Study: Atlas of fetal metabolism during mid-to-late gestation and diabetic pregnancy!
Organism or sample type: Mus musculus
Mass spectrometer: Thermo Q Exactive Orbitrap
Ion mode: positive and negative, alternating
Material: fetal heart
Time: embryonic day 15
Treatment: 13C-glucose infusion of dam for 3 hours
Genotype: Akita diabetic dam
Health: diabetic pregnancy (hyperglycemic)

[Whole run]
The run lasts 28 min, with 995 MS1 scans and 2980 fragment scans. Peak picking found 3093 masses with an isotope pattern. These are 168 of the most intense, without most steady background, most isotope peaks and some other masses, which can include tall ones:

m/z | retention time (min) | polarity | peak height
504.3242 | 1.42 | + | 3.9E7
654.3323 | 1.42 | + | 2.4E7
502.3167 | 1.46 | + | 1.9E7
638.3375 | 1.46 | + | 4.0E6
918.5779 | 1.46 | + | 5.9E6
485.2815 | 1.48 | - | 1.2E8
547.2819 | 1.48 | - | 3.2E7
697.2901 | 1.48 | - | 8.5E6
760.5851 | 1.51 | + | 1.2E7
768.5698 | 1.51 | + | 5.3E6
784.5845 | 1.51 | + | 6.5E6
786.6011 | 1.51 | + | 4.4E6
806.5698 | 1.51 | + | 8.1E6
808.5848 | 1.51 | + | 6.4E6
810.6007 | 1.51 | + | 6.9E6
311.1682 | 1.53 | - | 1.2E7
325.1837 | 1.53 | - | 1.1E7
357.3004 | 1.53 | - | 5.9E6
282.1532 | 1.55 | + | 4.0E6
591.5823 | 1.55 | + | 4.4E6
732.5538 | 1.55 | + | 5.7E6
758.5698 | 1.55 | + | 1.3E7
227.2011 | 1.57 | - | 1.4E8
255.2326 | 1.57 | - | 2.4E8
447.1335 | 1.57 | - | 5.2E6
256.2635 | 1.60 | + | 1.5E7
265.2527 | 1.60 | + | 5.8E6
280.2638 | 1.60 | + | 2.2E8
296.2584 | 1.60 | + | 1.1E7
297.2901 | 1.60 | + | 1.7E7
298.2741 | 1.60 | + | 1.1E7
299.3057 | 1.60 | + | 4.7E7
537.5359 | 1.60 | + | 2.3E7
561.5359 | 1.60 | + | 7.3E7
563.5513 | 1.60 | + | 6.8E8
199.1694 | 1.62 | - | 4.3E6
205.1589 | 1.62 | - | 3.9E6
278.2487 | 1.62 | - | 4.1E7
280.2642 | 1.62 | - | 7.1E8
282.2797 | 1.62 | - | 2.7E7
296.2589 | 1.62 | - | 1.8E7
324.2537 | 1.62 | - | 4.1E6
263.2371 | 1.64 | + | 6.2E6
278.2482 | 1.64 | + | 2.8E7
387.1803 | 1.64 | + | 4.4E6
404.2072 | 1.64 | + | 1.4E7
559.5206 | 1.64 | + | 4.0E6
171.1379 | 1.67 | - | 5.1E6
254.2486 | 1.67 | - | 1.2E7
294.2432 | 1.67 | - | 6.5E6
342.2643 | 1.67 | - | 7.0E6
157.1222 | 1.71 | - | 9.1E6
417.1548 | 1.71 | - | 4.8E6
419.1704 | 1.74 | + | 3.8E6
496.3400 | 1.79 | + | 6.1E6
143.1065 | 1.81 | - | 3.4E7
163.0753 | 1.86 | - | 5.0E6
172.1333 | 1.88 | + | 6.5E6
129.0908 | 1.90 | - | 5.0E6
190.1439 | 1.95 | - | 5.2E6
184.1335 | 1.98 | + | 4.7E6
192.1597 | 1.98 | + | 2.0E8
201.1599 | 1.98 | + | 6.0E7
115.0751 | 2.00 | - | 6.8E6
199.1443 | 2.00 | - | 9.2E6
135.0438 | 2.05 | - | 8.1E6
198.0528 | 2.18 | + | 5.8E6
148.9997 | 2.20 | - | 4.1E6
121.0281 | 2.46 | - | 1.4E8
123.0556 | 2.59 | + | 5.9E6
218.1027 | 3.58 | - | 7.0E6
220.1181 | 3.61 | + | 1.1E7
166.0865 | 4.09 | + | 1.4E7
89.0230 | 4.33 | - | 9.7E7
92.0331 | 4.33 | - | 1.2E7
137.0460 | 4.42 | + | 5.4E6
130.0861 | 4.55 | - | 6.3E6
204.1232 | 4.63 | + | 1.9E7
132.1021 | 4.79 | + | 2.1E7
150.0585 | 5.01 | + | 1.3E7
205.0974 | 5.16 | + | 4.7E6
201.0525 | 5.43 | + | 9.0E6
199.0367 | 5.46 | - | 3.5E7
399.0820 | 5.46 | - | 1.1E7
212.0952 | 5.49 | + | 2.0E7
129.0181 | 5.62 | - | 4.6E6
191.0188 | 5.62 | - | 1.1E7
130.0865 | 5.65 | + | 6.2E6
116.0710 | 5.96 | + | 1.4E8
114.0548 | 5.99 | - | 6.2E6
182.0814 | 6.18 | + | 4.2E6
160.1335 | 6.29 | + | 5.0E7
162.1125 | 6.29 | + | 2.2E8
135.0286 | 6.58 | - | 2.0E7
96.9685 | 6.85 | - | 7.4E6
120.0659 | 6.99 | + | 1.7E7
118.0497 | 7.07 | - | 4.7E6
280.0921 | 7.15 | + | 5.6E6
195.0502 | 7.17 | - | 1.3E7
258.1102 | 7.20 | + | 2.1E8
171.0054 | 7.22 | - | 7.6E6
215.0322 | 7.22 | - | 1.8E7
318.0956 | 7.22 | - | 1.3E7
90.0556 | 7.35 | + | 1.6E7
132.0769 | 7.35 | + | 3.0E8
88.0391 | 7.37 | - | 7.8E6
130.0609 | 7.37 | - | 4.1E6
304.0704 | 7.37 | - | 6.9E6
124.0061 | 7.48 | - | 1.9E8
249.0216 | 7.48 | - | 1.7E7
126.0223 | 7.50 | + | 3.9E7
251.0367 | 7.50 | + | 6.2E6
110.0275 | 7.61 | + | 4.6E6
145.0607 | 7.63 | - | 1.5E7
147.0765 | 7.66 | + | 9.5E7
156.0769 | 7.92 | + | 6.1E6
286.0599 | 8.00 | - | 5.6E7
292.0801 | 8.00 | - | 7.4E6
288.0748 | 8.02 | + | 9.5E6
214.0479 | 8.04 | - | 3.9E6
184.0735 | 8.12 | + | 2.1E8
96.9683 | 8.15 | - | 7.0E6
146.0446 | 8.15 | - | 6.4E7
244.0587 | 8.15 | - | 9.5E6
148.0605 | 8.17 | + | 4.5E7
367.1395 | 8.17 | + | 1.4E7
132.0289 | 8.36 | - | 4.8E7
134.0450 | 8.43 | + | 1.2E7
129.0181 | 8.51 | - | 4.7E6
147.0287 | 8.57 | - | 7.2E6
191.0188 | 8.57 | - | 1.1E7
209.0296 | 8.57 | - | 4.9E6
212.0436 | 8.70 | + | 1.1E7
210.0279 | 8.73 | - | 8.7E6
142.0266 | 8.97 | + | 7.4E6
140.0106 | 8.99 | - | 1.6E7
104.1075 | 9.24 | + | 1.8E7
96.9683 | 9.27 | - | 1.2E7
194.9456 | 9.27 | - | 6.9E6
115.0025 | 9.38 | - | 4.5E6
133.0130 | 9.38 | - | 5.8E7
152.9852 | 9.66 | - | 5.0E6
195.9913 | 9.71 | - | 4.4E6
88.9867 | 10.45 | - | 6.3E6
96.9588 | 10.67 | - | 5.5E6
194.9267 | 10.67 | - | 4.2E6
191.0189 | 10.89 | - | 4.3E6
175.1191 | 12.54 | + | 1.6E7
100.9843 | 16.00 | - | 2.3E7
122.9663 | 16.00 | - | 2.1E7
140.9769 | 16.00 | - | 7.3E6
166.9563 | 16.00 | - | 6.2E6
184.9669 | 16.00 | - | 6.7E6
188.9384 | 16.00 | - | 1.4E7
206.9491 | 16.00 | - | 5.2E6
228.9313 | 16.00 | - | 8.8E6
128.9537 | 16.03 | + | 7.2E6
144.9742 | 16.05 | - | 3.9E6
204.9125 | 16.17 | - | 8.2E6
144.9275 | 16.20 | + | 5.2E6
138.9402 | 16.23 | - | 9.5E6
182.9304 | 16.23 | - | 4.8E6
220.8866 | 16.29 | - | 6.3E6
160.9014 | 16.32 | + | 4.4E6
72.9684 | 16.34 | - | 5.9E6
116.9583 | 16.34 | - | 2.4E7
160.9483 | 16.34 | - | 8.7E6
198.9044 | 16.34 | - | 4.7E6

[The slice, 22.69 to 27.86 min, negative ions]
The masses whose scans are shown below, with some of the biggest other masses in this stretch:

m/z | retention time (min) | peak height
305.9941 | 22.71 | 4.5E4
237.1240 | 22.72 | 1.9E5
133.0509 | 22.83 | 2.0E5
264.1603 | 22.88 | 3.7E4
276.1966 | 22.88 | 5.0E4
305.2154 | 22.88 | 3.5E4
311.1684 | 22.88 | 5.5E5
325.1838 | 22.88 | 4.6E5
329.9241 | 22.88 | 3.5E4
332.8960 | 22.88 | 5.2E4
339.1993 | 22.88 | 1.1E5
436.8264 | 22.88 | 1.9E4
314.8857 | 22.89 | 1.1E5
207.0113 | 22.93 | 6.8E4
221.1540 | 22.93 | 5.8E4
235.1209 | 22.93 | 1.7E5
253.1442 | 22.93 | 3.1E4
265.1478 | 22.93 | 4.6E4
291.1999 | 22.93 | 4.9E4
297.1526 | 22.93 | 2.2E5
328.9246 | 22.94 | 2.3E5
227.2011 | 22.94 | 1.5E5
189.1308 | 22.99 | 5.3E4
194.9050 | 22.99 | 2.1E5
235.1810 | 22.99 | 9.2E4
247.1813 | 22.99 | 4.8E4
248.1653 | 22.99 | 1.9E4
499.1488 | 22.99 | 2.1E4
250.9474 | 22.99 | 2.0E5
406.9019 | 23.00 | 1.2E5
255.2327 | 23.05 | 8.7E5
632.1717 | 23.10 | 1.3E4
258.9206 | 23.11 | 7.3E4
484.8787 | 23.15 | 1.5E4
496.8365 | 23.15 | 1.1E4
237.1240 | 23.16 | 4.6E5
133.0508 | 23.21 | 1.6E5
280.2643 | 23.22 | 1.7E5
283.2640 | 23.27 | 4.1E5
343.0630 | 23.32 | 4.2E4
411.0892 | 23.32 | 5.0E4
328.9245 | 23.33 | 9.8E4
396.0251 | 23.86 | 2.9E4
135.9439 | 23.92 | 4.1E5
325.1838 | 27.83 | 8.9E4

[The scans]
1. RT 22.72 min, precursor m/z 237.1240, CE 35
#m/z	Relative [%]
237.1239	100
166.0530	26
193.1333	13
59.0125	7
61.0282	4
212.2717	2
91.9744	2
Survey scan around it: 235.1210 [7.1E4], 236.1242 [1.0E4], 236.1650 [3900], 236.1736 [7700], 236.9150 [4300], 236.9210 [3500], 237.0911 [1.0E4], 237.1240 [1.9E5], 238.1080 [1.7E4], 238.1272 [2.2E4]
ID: Best ion formula, uncertain: C12H17N2O3-. A better scan would help confirm this.

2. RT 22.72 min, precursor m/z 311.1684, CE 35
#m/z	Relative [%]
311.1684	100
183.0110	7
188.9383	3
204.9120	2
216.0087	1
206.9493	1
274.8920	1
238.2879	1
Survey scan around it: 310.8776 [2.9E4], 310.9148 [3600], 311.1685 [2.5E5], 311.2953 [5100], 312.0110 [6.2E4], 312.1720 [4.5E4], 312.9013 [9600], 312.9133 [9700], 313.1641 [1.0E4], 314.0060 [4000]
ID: Ion C17H27O3S-, likely [M-H]- of C17H28O3S; structure open.

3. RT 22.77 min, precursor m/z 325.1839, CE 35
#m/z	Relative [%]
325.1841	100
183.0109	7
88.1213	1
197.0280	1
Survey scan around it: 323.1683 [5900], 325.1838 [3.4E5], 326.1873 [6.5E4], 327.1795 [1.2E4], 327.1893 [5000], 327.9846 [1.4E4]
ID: Ion C18H29O3S-, likely [M-H]- of C18H30O3S; structure open.

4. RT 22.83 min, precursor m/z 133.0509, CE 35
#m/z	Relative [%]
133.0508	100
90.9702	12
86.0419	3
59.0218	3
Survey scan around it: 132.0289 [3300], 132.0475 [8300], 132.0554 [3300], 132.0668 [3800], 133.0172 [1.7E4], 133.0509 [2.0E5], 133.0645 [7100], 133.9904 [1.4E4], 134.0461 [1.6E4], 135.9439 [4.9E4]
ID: Best ion formula, uncertain: C5H9O4-.

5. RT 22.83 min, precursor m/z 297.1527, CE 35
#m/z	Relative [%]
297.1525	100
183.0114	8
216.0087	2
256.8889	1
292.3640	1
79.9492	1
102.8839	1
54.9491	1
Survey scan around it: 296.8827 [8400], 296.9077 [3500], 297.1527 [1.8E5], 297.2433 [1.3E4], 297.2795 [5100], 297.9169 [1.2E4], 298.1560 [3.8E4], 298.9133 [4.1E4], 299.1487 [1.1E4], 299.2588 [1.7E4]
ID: Best ion formula, uncertain: C16H25O3S-. A better scan would help confirm this.

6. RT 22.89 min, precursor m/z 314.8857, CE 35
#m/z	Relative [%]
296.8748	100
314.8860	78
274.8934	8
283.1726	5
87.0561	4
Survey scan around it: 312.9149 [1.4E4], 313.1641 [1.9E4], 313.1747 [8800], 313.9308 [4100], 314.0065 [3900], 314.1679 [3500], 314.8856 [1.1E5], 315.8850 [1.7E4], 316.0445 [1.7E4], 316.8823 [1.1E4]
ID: Reads as inorganic or metal-containing ion. (p = 0.65)

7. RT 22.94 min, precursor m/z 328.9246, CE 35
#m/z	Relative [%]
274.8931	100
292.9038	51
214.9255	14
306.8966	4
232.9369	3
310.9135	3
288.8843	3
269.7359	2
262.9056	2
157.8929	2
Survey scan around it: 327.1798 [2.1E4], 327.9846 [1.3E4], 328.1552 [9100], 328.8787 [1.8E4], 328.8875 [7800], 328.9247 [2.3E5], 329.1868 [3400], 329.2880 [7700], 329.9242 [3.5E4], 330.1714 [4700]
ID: Reads as inorganic or metal-containing ion. (p = 0.80)

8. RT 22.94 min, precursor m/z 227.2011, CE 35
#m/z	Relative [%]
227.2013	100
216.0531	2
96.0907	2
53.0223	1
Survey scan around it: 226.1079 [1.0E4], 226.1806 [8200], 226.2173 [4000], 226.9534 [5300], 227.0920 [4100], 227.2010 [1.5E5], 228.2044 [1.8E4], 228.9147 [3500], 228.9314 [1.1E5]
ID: Best ion formula, uncertain: C14H27O2-.

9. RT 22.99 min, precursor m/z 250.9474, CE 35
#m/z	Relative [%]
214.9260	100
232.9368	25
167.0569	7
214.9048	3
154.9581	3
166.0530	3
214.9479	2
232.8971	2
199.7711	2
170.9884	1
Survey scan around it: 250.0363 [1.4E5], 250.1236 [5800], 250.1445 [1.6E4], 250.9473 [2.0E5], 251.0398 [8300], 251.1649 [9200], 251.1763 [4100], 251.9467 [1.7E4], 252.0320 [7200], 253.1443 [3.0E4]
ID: Reads as inorganic or metal-containing ion. (p = 0.80)

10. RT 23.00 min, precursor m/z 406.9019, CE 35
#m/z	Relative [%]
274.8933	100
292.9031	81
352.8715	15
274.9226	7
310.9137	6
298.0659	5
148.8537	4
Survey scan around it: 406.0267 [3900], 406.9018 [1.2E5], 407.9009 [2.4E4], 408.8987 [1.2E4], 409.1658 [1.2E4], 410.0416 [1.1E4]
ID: Reads as inorganic or metal-containing ion. (p = 0.80)

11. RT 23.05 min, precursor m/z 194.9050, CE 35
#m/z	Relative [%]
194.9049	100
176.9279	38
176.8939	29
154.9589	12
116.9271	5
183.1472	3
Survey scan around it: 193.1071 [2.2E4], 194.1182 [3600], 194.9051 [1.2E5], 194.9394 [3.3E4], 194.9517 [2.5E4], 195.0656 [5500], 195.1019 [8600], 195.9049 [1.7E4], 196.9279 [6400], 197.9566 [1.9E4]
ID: Reads as inorganic or metal-containing ion. (p = 0.80)

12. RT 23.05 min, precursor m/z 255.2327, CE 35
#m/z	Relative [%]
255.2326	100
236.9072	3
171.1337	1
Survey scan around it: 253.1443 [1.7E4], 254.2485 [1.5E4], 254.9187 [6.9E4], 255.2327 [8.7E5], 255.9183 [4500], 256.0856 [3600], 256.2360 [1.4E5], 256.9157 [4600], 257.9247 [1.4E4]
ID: Best ion formula, uncertain: C16H31O2-. A better scan would help confirm this.

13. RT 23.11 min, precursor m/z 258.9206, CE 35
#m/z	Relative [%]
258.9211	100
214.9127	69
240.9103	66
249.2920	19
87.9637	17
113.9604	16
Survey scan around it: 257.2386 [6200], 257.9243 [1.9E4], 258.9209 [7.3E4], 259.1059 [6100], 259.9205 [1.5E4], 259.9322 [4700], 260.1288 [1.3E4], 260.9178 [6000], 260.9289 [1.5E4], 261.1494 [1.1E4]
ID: Reads as inorganic or metal-containing ion. (p = 0.65)

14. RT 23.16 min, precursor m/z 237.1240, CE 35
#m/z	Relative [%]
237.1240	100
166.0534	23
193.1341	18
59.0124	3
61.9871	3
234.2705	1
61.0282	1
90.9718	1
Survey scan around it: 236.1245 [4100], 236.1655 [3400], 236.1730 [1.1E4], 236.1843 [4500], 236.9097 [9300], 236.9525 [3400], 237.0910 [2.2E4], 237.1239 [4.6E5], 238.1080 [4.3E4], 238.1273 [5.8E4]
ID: Best ion formula, uncertain: C12H17N2O3-. A better scan would help confirm this.

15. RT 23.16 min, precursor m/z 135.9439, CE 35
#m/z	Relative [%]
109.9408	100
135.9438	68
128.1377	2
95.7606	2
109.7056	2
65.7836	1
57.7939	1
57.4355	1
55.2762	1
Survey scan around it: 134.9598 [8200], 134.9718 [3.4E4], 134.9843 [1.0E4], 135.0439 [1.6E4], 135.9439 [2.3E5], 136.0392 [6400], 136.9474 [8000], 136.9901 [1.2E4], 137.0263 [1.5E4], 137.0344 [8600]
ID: Reads as inorganic or metal-containing ion. A better scan would help confirm this. (p = 0.71)

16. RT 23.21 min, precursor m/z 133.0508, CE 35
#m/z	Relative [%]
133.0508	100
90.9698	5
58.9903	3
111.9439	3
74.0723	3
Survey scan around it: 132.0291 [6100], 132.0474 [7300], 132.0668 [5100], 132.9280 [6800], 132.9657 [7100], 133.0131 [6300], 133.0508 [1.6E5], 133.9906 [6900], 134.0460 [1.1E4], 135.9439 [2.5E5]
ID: Best ion formula, uncertain: C5H9O4-.

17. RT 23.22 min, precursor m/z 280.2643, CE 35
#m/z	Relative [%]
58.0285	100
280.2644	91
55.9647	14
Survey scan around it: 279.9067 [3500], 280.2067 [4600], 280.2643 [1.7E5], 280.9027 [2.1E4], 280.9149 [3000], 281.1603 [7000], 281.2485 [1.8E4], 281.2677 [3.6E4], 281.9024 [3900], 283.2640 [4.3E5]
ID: Composition C18H34NO-; not identified further. A better scan would help confirm this.

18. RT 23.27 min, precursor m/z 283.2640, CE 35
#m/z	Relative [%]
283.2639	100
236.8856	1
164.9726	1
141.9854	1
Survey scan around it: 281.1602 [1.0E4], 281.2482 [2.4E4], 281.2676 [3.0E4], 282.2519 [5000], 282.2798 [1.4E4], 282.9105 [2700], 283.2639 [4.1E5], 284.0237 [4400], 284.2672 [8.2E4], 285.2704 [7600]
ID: Best ion formula, uncertain: C18H35O2-.

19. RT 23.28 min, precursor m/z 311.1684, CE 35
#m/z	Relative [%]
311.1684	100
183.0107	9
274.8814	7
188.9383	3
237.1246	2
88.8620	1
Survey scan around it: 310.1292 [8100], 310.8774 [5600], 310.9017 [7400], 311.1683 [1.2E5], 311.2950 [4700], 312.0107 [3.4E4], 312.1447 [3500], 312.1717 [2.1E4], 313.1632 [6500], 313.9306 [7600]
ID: Ion C17H27O3S-, likely [M-H]- of C17H28O3S; structure open.

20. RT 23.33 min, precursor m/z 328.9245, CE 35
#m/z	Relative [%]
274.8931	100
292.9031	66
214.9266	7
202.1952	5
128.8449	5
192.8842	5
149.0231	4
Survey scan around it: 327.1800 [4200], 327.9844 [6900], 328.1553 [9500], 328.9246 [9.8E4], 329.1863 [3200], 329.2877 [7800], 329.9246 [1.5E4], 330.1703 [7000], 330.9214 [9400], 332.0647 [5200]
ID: Reads as inorganic or metal-containing ion. (p = 0.80)

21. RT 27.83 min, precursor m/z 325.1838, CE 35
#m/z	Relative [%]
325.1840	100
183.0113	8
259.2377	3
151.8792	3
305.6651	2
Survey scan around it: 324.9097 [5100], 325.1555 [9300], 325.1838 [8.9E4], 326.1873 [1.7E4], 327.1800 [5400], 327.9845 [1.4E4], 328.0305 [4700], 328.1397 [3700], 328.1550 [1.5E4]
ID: Best ion formula, uncertain: C18H29O3S-.

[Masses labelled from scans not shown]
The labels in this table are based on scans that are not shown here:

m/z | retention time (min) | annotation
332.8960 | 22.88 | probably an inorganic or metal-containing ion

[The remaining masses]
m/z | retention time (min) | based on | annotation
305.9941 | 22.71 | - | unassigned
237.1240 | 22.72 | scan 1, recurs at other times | tentatively C12H17N2O3- (perhaps background, or a peak's tail)
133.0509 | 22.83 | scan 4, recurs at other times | tentatively C5H9O4- (perhaps background, or a peak's tail)
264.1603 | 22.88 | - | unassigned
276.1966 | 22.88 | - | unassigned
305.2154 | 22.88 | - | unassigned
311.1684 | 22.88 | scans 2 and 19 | probably C17H28O3S [M-H]-
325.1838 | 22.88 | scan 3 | probably C18H30O3S [M-H]-
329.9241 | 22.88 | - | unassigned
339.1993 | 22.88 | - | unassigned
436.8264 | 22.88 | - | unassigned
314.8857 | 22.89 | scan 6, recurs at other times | probably an inorganic or metal-containing ion (perhaps background, or a peak's tail)
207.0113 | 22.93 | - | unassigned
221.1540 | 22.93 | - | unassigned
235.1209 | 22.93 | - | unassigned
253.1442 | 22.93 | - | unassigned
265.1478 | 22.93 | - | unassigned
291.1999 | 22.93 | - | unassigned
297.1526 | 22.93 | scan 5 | tentatively C16H25O3S-
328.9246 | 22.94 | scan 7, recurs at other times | probably an inorganic or metal-containing ion (perhaps background, or a peak's tail)
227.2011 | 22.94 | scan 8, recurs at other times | tentatively C14H27O2- (perhaps background, or a peak's tail)
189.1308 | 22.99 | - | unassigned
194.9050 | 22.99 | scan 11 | probably an inorganic or metal-containing ion
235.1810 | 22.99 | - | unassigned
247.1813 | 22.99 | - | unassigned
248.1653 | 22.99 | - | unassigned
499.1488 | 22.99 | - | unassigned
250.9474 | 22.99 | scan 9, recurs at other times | probably an inorganic or metal-containing ion (perhaps background, or a peak's tail)
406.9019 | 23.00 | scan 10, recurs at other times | probably an inorganic or metal-containing ion (perhaps background, or a peak's tail)
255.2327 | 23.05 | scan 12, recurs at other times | tentatively C16H31O2- (perhaps background, or a peak's tail)
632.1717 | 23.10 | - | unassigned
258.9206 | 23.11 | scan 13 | probably an inorganic or metal-containing ion
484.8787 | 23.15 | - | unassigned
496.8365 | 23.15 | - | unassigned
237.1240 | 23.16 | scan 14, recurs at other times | tentatively C12H17N2O3- (perhaps background, or a peak's tail)
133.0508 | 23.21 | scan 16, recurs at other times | tentatively C5H9O4- (perhaps background, or a peak's tail)
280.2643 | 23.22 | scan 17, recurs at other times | probably C18H34NO- (perhaps background, or a peak's tail)
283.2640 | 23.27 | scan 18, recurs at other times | tentatively C18H35O2- (perhaps background, or a peak's tail)
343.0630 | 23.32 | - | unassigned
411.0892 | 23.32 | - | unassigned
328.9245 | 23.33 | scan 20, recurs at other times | probably an inorganic or metal-containing ion (perhaps background, or a peak's tail)
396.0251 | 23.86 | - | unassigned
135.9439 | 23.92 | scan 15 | probably an inorganic or metal-containing ion
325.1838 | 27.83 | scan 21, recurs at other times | tentatively C18H29O3S- (perhaps background, or a peak's tail)